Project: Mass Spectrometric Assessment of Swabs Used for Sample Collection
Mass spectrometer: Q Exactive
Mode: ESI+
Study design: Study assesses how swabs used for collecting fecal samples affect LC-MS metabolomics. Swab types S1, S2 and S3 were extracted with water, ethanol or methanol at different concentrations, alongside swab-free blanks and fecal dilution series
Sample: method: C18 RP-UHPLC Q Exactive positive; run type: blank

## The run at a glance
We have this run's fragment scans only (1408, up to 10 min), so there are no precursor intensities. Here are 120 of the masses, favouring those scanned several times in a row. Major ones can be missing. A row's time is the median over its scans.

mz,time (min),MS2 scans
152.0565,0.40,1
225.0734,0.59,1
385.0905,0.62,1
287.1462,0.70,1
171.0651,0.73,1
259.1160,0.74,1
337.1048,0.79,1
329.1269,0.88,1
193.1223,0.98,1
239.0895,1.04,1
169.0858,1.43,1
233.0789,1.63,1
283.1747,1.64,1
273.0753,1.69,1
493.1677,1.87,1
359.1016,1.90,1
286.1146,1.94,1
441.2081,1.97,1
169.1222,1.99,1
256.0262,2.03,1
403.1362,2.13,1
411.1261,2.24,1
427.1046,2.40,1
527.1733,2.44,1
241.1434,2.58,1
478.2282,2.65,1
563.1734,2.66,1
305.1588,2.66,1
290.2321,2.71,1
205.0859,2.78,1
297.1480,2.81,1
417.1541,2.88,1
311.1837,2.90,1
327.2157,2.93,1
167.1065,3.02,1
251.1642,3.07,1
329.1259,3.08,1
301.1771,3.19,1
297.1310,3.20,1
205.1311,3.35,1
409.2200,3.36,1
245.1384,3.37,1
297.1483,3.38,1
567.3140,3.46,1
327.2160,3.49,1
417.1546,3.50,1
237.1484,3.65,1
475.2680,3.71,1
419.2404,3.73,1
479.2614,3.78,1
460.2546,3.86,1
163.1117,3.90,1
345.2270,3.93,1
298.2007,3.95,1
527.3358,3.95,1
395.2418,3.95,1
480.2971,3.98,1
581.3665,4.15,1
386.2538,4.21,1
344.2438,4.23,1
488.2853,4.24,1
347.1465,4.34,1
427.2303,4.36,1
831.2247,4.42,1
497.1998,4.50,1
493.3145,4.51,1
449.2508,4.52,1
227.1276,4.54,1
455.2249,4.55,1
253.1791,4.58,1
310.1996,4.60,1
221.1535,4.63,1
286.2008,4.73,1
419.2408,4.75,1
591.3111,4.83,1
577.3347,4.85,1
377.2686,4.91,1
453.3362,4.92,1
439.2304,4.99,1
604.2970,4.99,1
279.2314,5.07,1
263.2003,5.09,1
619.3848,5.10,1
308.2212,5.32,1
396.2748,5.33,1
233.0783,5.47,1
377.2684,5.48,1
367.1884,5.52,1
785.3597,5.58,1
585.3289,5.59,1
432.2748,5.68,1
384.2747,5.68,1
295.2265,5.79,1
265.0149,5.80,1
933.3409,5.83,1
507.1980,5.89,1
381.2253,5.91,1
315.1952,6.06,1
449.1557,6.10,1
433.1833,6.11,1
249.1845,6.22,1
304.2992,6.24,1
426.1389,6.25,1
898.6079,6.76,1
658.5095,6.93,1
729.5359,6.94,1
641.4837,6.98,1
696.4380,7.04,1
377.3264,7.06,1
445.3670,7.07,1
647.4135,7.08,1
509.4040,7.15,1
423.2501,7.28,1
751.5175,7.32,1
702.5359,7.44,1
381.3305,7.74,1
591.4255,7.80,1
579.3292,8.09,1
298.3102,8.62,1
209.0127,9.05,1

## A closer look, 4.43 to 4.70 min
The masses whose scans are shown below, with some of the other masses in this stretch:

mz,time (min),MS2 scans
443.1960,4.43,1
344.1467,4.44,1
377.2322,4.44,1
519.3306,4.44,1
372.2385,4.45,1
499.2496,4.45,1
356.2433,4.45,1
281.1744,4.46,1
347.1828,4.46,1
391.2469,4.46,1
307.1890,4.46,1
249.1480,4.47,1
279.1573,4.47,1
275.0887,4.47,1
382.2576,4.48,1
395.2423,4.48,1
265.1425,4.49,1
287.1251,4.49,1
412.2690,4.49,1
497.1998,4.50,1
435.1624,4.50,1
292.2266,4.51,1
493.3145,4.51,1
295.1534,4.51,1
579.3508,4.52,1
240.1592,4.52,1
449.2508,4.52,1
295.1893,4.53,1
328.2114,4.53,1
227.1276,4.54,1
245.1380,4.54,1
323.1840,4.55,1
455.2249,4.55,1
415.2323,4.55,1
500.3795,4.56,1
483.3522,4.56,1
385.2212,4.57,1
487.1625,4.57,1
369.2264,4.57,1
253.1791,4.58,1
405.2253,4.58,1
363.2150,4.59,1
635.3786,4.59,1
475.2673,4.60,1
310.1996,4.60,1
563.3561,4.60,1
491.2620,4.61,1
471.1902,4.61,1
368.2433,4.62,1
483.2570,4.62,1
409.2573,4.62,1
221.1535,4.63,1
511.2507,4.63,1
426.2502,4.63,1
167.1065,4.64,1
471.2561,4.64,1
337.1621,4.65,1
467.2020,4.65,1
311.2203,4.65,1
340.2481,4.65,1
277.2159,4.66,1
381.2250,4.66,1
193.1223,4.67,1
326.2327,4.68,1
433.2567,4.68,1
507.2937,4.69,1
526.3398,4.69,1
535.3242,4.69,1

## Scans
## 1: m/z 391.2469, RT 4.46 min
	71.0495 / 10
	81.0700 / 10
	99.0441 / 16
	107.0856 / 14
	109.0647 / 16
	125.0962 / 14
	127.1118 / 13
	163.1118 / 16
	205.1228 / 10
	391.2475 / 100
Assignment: Ion formula C23H35O5+; adduct and structure open. Estimated probability 1.00.
Assigned peaks: m/z 391.2475 C23H35O5+ precursor | m/z 205.1228 C13H17O2+ | m/z 163.1118 C11H15O+ | m/z 127.1118 C8H15O+ | m/z 109.0647 C7H9O+ | m/z 107.0856 C8H11+ | m/z 99.0441 C5H7O2+ | m/z 81.0700 C6H9+ | m/z 71.0495 C4H7O+

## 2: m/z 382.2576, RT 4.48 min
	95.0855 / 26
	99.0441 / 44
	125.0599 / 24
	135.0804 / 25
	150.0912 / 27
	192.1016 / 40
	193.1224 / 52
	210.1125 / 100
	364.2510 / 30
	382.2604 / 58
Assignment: Ion formula C21H36NO5+; adduct and structure open. Estimated probability 0.99.
Assigned peaks: m/z 382.2604 C21H36NO5+ precursor | m/z 210.1125 C11H16NO3+ | m/z 193.1224 C12H17O2+ | m/z 192.1016 C11H14NO2+ | m/z 150.0912 C9H12NO+ | m/z 125.0599 C7H9O2+ | m/z 99.0441 C5H7O2+ | m/z 95.0855 C7H11+

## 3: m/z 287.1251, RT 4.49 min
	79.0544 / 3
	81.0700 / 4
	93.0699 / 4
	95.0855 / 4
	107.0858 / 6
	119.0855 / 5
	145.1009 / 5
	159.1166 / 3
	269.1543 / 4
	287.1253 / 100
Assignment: C15H20NaO4+; most likely C15H20O4 as [M+Na]+. No structure assigned. Estimated probability 0.97.
Assigned peaks: m/z 287.1253 C15H20NaO4+ precursor | m/z 159.1166 C12H15+ | m/z 145.1009 C11H13+ | m/z 119.0855 C9H11+ | m/z 107.0858 C8H11+ | m/z 95.0855 C7H11+ | m/z 93.0699 C7H9+ | m/z 81.0700 C6H9+ | m/z 79.0544 C6H7+

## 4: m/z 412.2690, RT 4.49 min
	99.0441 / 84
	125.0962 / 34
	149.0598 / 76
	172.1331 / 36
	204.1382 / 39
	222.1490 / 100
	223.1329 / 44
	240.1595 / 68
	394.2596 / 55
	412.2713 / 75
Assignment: Ion formula probably C22H38NO6+. Estimated probability 0.81.
Assigned peaks: m/z 412.2713 C22H38NO6+ precursor | m/z 394.2596 C22H36NO5+ (loss of H2O) | m/z 240.1595 C13H22NO3+ | m/z 223.1329 C13H19O3+ | m/z 222.1490 C13H20NO2+ | m/z 204.1382 C13H18NO+ | m/z 172.1331 C9H18NO2+ | m/z 149.0598 C9H9O2+ | m/z 99.0441 C5H7O2+

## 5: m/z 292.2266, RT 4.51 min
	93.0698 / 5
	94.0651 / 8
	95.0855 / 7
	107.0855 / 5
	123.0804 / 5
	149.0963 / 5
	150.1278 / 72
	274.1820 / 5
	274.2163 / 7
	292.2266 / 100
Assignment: Ion formula C18H30NO2+; adduct and structure open. Estimated probability 0.99.
Assigned peaks: m/z 292.2266 C18H30NO2+ precursor | m/z 274.2163 C18H28NO+ (loss of H2O) | m/z 150.1278 C10H16N+ | m/z 149.0963 C10H13O+ | m/z 107.0855 C8H11+ | m/z 95.0855 C7H11+ | m/z 94.0651 C6H8N+ | m/z 93.0698 C7H9+

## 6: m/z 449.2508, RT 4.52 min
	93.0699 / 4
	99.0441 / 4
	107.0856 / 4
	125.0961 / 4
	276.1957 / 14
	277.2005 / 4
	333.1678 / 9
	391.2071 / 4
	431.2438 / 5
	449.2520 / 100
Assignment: C23H38NaO7+; most likely C23H38O7 as [M+Na]+. No structure assigned. This scan alone may not settle the call. Estimated probability 0.71.
Assigned peaks: m/z 449.2520 C23H38NaO7+ precursor | m/z 333.1678 C17H26NaO5+ | m/z 107.0856 C8H11+ | m/z 99.0441 C5H7O2+ | m/z 93.0699 C7H9+

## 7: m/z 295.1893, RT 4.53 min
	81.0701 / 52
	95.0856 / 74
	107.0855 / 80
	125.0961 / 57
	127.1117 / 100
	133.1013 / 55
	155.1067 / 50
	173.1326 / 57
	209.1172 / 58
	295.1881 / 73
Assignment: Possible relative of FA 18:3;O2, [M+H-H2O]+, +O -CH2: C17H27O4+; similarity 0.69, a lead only. Candidate ion formulas, none certain: C17H27O4+, score 0.58. The first would be C17H26O4 as [M+H]+. Assuming C17H27O4+: assigned product ions: 209.1172 C12H17O3+, 173.1326 C13H17+, 155.1067 C9H15O2+, 133.1013 C10H13+, 127.1117 C8H15O+, 107.0855 C8H11+, 95.0856 C7H11+, 81.0701 C6H9+.

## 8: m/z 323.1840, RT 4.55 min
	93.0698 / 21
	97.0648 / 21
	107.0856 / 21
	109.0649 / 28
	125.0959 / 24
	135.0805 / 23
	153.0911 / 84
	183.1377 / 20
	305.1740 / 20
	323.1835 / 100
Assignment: Candidate ion formulas, none certain: C18H27O5+, score 0.85. Assuming C18H27O5+: fragments: 305.1740 C18H25O4+, 183.1377 C11H19O2+, 153.0911 C9H13O2+, 109.0649 C7H9O+, 107.0856 C8H11+, 97.0648 C6H9O+, 93.0698 C7H9+. Precursor loses H2O to 305.1740.

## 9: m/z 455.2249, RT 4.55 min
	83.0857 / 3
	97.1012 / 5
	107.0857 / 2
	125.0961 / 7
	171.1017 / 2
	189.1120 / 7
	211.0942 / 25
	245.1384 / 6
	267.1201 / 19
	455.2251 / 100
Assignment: Ion formula probably C21H36NaO9+.
Assigned peaks: m/z 455.2251 C21H36NaO9+ precursor | m/z 267.1201 C12H20NaO5+ | m/z 245.1384 C12H21O5+ | m/z 211.0942 C9H16NaO4+ | m/z 189.1120 C9H17O4+ | m/z 171.1017 C9H15O3+ | m/z 107.0857 C8H11+ | m/z 97.1012 C7H13+ | m/z 83.0857 C6H11+

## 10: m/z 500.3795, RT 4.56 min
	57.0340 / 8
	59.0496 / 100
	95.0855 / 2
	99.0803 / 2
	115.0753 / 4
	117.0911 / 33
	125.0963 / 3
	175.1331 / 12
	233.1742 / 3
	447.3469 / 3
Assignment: Likely PPG (8), CC(O)COC(C)COC(C)COC(C)COC(C)COC(C)COC(C)COC(C)CO (C24H50O9, [M+NH4]+). Estimated probability 0.72. Class: Organooxygen compounds.
Possible structures for C24H50O9 [M+NH4]+ (probability): PPG (8), CC(O)COC(C)COC(C)COC(C)COC(C)COC(C)COC(C)COC(C)CO 0.72 | CC(O)COC(C)COC(C)COC(C)COCC(C)OCC(C)OCC(C)OCC(C)O 0.06 | none of these 0.22
Assigned peaks: m/z 175.1331 C9H19O3+ | m/z 117.0911 C6H13O2+ | m/z 59.0496 C3H7O+ | m/z 57.0340 C3H5O+

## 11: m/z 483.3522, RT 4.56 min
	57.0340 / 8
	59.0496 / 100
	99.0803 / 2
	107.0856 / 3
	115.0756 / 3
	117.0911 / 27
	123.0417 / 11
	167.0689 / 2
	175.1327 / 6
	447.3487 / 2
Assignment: Appears at about the same time as scan 10, and the two masses fit one molecule, C24H50O9, as [M+NH4]+ there and [M+H]+ here. C24H50O9, seen as [M+H]+. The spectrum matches PPG (8), CC(O)COC(C)COC(C)COC(C)COC(C)COC(C)COC(C)COC(C)CO (MSI level 2). Class: Organooxygen compounds.
Assigned peaks: m/z 175.1327 C9H19O3+ | m/z 117.0911 C6H13O2+ | m/z 115.0756 C6H11O2+ | m/z 99.0803 C6H11O+ | m/z 59.0496 C3H7O+ | m/z 57.0340 C3H5O+

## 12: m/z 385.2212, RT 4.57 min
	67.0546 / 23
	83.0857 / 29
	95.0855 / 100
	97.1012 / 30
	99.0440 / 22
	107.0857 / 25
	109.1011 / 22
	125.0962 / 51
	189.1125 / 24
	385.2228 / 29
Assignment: Ion formula probably C20H33O7+. This scan alone may not settle the call. Estimated probability 0.81.
Assigned peaks: m/z 385.2228 C20H33O7+ precursor | m/z 189.1125 C9H17O4+ | m/z 109.1011 C8H13+ | m/z 107.0857 C8H11+ | m/z 99.0440 C5H7O2+ | m/z 97.1012 C7H13+ | m/z 95.0855 C7H11+ | m/z 83.0857 C6H11+ | m/z 67.0546 C5H7+

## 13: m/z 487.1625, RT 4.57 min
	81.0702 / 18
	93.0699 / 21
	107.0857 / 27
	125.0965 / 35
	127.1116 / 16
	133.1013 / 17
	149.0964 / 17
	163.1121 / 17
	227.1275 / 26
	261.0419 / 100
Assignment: Candidate ion formulas, none certain: C22H31O10S+, score 0.88. Assuming C22H31O10S+: fragment formulas: 261.0419 C10H13O6S+, 227.1275 C12H19O4+, 163.1121 C11H15O+, 149.0964 C10H13O+, 133.1013 C10H13+, 127.1116 C8H15O+, 107.0857 C8H11+, 93.0699 C7H9+, 81.0702 C6H9+.

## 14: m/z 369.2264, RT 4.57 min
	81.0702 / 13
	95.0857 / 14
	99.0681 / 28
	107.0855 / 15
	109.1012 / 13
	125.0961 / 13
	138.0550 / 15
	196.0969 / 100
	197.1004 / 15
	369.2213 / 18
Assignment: Ion formula probably C20H33O6+. This ion alone may not settle the call. Some main peaks are unassigned, so the spectrum may be mixed.

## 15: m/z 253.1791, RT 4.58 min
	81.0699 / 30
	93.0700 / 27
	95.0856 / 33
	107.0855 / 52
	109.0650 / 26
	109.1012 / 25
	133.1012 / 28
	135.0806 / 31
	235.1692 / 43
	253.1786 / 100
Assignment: C15H25O3+; most likely C15H24O3 as [M+H]+. No structure assigned. Estimated probability 0.90.
Assigned peaks: m/z 253.1786 C15H25O3+ precursor | m/z 235.1692 C15H23O2+ (loss of H2O) | m/z 133.1012 C10H13+ | m/z 109.1012 C8H13+ | m/z 109.0650 C7H9O+ | m/z 107.0855 C8H11+ | m/z 95.0856 C7H11+ | m/z 93.0700 C7H9+ | m/z 81.0699 C6H9+

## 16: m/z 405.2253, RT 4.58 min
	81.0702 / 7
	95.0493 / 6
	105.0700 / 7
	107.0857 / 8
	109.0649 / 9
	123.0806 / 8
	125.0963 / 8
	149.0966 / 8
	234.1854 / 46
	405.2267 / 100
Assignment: Ion formula probably C21H34NaO6+. This scan alone may not settle the call. Estimated probability 0.82.
Assigned peaks: m/z 405.2267 C21H34NaO6+ precursor | m/z 149.0966 C10H13O+ | m/z 109.0649 C7H9O+ | m/z 107.0857 C8H11+ | m/z 105.0700 C8H9+ | m/z 95.0493 C6H7O+ | m/z 81.0702 C6H9+

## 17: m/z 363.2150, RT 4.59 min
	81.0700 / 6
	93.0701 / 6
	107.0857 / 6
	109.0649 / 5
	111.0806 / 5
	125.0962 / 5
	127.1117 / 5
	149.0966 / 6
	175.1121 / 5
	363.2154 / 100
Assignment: Ion formula probably C21H31O5+. Estimated probability 0.74.
Assigned peaks: m/z 363.2154 C21H31O5+ precursor | m/z 175.1121 C12H15O+ | m/z 149.0966 C10H13O+ | m/z 127.1117 C8H15O+ | m/z 111.0806 C7H11O+ | m/z 109.0649 C7H9O+ | m/z 107.0857 C8H11+ | m/z 93.0701 C7H9+ | m/z 81.0700 C6H9+

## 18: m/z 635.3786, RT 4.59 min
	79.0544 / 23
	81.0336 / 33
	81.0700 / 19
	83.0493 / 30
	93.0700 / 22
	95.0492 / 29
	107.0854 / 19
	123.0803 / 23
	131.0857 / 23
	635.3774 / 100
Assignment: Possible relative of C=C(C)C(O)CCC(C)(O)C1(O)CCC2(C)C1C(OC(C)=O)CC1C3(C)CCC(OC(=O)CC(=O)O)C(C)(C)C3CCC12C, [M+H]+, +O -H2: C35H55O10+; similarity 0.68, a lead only. Candidate ion formulas, none certain: C35H55O10+, score 0.79. Assuming C35H55O10+: fragments: 131.0857 C10H11+, 107.0854 C8H11+, 95.0492 C6H7O+, 93.0700 C7H9+, 83.0493 C5H7O+, 81.0700 C6H9+, 81.0336 C5H5O+, 79.0544 C6H7+.

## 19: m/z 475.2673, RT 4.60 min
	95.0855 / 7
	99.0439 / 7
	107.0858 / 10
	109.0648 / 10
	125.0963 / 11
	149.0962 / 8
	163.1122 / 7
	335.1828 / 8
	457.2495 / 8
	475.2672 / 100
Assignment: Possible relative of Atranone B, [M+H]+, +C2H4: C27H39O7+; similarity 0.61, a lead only. Candidate ion formulas, none certain: C27H39O7+, score 0.20. Low-mass fragments fit 163.1122 C11H15O+, 149.0962 C10H13O+, 109.0648 C7H9O+, 107.0858 C8H11+, 99.0439 C5H7O2+, 95.0855 C7H11+.

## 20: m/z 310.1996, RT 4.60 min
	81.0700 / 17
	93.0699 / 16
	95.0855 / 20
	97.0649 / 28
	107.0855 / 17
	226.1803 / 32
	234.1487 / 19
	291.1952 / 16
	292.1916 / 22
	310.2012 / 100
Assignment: Low-mass fragments fit 107.0855 C8H11+, 97.0649 C6H9O+, 95.0855 C7H11+, 93.0699 C7H9+, 81.0700 C6H9+.

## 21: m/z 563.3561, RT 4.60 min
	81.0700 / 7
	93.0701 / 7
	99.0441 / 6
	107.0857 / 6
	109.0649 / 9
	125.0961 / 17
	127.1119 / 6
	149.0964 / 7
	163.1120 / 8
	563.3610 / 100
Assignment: Ion formula probably C32H51O8+. This scan alone may not settle the call. Estimated probability 0.69.
Assigned peaks: m/z 563.3610 C32H51O8+ precursor | m/z 163.1120 C11H15O+ | m/z 149.0964 C10H13O+ | m/z 127.1119 C8H15O+ | m/z 109.0649 C7H9O+ | m/z 107.0857 C8H11+ | m/z 99.0441 C5H7O2+ | m/z 93.0701 C7H9+ | m/z 81.0700 C6H9+

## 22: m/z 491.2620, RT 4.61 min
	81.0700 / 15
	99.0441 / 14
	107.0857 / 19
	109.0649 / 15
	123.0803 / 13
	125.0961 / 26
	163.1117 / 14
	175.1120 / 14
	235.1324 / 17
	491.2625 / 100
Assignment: Ion formula probably C25H40NaO8+. Estimated probability 0.59.
Assigned peaks: m/z 491.2625 C25H40NaO8+ precursor | m/z 235.1324 C14H19O3+ | m/z 175.1120 C12H15O+ | m/z 163.1117 C11H15O+ | m/z 109.0649 C7H9O+ | m/z 107.0857 C8H11+ | m/z 99.0441 C5H7O2+ | m/z 81.0700 C6H9+

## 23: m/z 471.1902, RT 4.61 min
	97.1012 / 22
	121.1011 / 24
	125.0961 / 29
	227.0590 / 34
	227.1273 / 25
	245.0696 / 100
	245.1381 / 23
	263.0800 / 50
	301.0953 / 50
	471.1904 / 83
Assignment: Low-mass fragments fit 97.1012 C7H13+.

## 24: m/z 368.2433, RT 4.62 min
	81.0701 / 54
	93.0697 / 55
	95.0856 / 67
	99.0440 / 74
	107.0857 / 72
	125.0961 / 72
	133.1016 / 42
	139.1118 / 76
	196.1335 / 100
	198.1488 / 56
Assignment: Ion formula C20H34NO5+; adduct and structure open. Estimated probability 0.96.
Assigned peaks: m/z 198.1488 C11H20NO2+ | m/z 196.1335 C11H18NO2+ | m/z 139.1118 C9H15O+ | m/z 133.1016 C10H13+ | m/z 107.0857 C8H11+ | m/z 99.0440 C5H7O2+ | m/z 95.0856 C7H11+ | m/z 93.0697 C7H9+ | m/z 81.0701 C6H9+

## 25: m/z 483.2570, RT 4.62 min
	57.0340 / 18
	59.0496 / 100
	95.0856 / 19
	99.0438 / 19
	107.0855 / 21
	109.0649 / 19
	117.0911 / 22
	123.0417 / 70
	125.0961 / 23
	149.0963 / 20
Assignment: Candidate ion formulas, none certain: C23H40NaO9+, score 0.11. Low-mass fragments fit 149.0963 C10H13O+, 117.0911 C6H13O2+, 109.0649 C7H9O+, 107.0855 C8H11+, 95.0856 C7H11+, 59.0496 C3H7O+, 57.0340 C3H5O+.

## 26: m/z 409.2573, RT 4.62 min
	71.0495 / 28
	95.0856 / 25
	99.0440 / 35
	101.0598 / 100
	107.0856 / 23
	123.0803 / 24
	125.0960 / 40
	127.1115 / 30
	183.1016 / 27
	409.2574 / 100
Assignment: Ion formula probably C23H37O6+. This ion alone may not settle the call. Estimated probability 0.62.
Assigned peaks: m/z 409.2574 C23H37O6+ precursor | m/z 183.1016 C10H15O3+ | m/z 127.1115 C8H15O+ | m/z 107.0856 C8H11+ | m/z 101.0598 C5H9O2+ | m/z 99.0440 C5H7O2+ | m/z 95.0856 C7H11+ | m/z 71.0495 C4H7O+

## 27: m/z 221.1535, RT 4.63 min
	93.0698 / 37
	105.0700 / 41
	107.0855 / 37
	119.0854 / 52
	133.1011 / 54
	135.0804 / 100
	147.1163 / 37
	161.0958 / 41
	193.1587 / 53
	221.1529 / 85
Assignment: Ion formula C14H21O2+; adduct and structure open. Estimated probability 1.00.
Assigned peaks: m/z 221.1529 C14H21O2+ precursor | m/z 193.1587 C13H21O+ (loss of CO) | m/z 161.0958 C11H13O+ (loss of C3H8O) | m/z 147.1163 C11H15+ (loss of C3H6O2) | m/z 133.1011 C10H13+ (loss of C4H8O2) | m/z 119.0854 C9H11+ | m/z 107.0855 C8H11+ | m/z 105.0700 C8H9+ | m/z 93.0698 C7H9+

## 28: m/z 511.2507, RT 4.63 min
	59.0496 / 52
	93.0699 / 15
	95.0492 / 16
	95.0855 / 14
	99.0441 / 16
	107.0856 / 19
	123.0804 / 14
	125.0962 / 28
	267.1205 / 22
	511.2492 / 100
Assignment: C24H40NaO10+; most likely C24H40O10 as [M+Na]+. No structure assigned. Estimated probability 0.75.
Assigned peaks: m/z 511.2492 C24H40NaO10+ precursor | m/z 267.1205 C12H20NaO5+ | m/z 107.0856 C8H11+ | m/z 99.0441 C5H7O2+ | m/z 95.0855 C7H11+ | m/z 95.0492 C6H7O+ | m/z 93.0699 C7H9+ | m/z 59.0496 C3H7O+

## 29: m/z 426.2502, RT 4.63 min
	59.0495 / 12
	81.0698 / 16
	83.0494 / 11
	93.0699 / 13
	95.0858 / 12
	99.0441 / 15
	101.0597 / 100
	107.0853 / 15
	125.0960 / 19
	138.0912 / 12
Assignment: Low-mass fragments fit 138.0912 C8H12NO+, 107.0853 C8H11+, 101.0597 C5H9O2+, 99.0441 C5H7O2+, 95.0858 C7H11+, 93.0699 C7H9+, 83.0494 C5H7O+, 81.0698 C6H9+, 59.0495 C3H7O+.

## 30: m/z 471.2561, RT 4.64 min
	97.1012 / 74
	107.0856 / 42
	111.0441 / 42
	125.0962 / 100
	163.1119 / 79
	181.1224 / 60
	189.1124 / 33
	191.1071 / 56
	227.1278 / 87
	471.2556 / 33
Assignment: C24H39O9+; most likely C24H38O9 as [M+H]+. No structure assigned. Estimated probability 0.76.
Assigned peaks: m/z 471.2556 C24H39O9+ precursor | m/z 227.1278 C12H19O4+ | m/z 191.1071 C12H15O2+ | m/z 189.1124 C9H17O4+ | m/z 181.1224 C11H17O2+ | m/z 163.1119 C11H15O+ | m/z 111.0441 C6H7O2+ | m/z 107.0856 C8H11+ | m/z 97.1012 C7H13+

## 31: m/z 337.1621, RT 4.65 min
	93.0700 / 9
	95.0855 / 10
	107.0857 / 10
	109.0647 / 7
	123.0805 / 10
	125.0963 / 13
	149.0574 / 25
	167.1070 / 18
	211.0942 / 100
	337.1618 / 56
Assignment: Ion formula probably C16H26NaO6+. Estimated probability 0.69.
Assigned peaks: m/z 337.1618 C16H26NaO6+ precursor | m/z 211.0942 C9H16NaO4+ | m/z 167.1070 C10H15O2+ | m/z 149.0574 C7H10NaO2+ | m/z 109.0647 C7H9O+ | m/z 107.0857 C8H11+ | m/z 95.0855 C7H11+ | m/z 93.0700 C7H9+

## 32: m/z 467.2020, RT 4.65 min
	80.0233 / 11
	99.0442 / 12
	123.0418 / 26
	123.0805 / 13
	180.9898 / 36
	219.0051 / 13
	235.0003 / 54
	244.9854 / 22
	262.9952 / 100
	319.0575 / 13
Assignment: Low-mass fragments fit 99.0442 C5H7O2+.

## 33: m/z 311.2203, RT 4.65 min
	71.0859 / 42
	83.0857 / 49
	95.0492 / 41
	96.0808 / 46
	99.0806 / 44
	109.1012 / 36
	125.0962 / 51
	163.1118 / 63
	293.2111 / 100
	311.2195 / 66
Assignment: Precursor loses H2O to 293.2111. Low-mass fragments fit 163.1118 C11H15O+, 109.1012 C8H13+, 99.0806 C6H11O+, 96.0808 C6H10N+, 95.0492 C6H7O+, 83.0857 C6H11+, 71.0859 C5H11+.

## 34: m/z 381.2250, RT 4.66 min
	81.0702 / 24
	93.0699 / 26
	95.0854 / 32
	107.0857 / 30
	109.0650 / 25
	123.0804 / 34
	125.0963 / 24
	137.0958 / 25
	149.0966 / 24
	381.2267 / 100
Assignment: Ion formula probably C21H33O6+. Estimated probability 0.64.
Assigned peaks: m/z 381.2267 C21H33O6+ precursor | m/z 149.0966 C10H13O+ | m/z 137.0958 C9H13O+ | m/z 109.0650 C7H9O+ | m/z 107.0857 C8H11+ | m/z 95.0854 C7H11+ | m/z 93.0699 C7H9+ | m/z 81.0702 C6H9+

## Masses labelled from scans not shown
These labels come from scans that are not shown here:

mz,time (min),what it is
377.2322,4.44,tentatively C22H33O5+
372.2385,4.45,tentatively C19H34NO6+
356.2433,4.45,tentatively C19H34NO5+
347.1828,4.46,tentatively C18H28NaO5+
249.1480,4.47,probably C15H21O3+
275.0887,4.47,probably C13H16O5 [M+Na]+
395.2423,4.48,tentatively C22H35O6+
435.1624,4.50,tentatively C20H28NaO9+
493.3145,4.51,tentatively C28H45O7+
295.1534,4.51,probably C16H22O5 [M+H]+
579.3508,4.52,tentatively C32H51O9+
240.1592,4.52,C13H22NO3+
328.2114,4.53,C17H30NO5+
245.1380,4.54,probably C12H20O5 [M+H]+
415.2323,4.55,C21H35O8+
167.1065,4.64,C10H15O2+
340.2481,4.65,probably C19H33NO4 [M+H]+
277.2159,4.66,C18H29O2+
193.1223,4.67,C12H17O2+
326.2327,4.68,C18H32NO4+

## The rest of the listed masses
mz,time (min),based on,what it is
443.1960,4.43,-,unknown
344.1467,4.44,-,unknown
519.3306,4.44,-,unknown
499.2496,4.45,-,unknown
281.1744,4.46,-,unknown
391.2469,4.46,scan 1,C23H35O5+
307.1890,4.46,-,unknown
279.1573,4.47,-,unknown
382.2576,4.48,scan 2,C21H36NO5+
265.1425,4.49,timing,probably [M+H]+ of the molecule that gives 287.1251 (C15H20O4)
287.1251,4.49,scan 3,probably C15H20O4 [M+Na]+
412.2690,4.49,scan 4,tentatively C22H38NO6+
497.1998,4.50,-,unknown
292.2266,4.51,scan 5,C18H30NO2+
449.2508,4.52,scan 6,probably C23H38O7 [M+Na]+
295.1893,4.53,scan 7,unknown
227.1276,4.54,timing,probably [M+H-H2O]+ of the molecule that gives 245.1380 (C12H20O5)
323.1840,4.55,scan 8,unknown
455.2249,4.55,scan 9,tentatively C21H36NaO9+
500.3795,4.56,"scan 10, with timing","probably [M+NH4]+ of the molecule that gives 483.3522 (putatively PPG (8)), usually a lab contaminant"
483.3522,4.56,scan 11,"putatively PPG (8), C24H50O9 [M+H]+, usually a lab contaminant"
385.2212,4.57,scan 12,tentatively C20H33O7+
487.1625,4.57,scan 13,unknown
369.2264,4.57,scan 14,tentatively C20H33O6+ (the spectrum may be mixed)
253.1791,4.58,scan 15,probably C15H24O3 [M+H]+
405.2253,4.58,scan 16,tentatively C21H34NaO6+
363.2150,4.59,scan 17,tentatively C21H31O5+
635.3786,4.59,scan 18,unknown
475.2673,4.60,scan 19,unknown
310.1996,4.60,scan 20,unknown
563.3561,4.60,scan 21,tentatively C32H51O8+
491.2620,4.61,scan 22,tentatively C25H40NaO8+
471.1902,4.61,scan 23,unknown
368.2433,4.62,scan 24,C20H34NO5+
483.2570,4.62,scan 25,unknown
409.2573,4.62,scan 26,tentatively C23H37O6+
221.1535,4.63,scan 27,C14H21O2+
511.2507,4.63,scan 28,probably C24H40O10 [M+Na]+
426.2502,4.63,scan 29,unknown
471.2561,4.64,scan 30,probably C24H38O9 [M+H]+
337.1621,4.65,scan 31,tentatively C16H26NaO6+
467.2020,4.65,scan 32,unknown
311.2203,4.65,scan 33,unknown
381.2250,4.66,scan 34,tentatively C21H33O6+
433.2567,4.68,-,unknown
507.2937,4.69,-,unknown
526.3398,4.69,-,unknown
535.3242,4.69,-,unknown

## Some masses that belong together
- At 4.49 min, 2 masses probably come from one molecule, C15H20O4: 287.1251 [M+Na]+ and 265.1425 [M+H]+.
- At 4.54 min, 2 masses probably come from one molecule, C12H20O5: 245.1380 [M+H]+ and 227.1276 [M+H-H2O]+.
- At 4.56 min, 2 masses probably come from one molecule, putatively PPG (8) (C24H50O9), usually a lab contaminant: 483.3522 [M+H]+ and 500.3795 [M+NH4]+.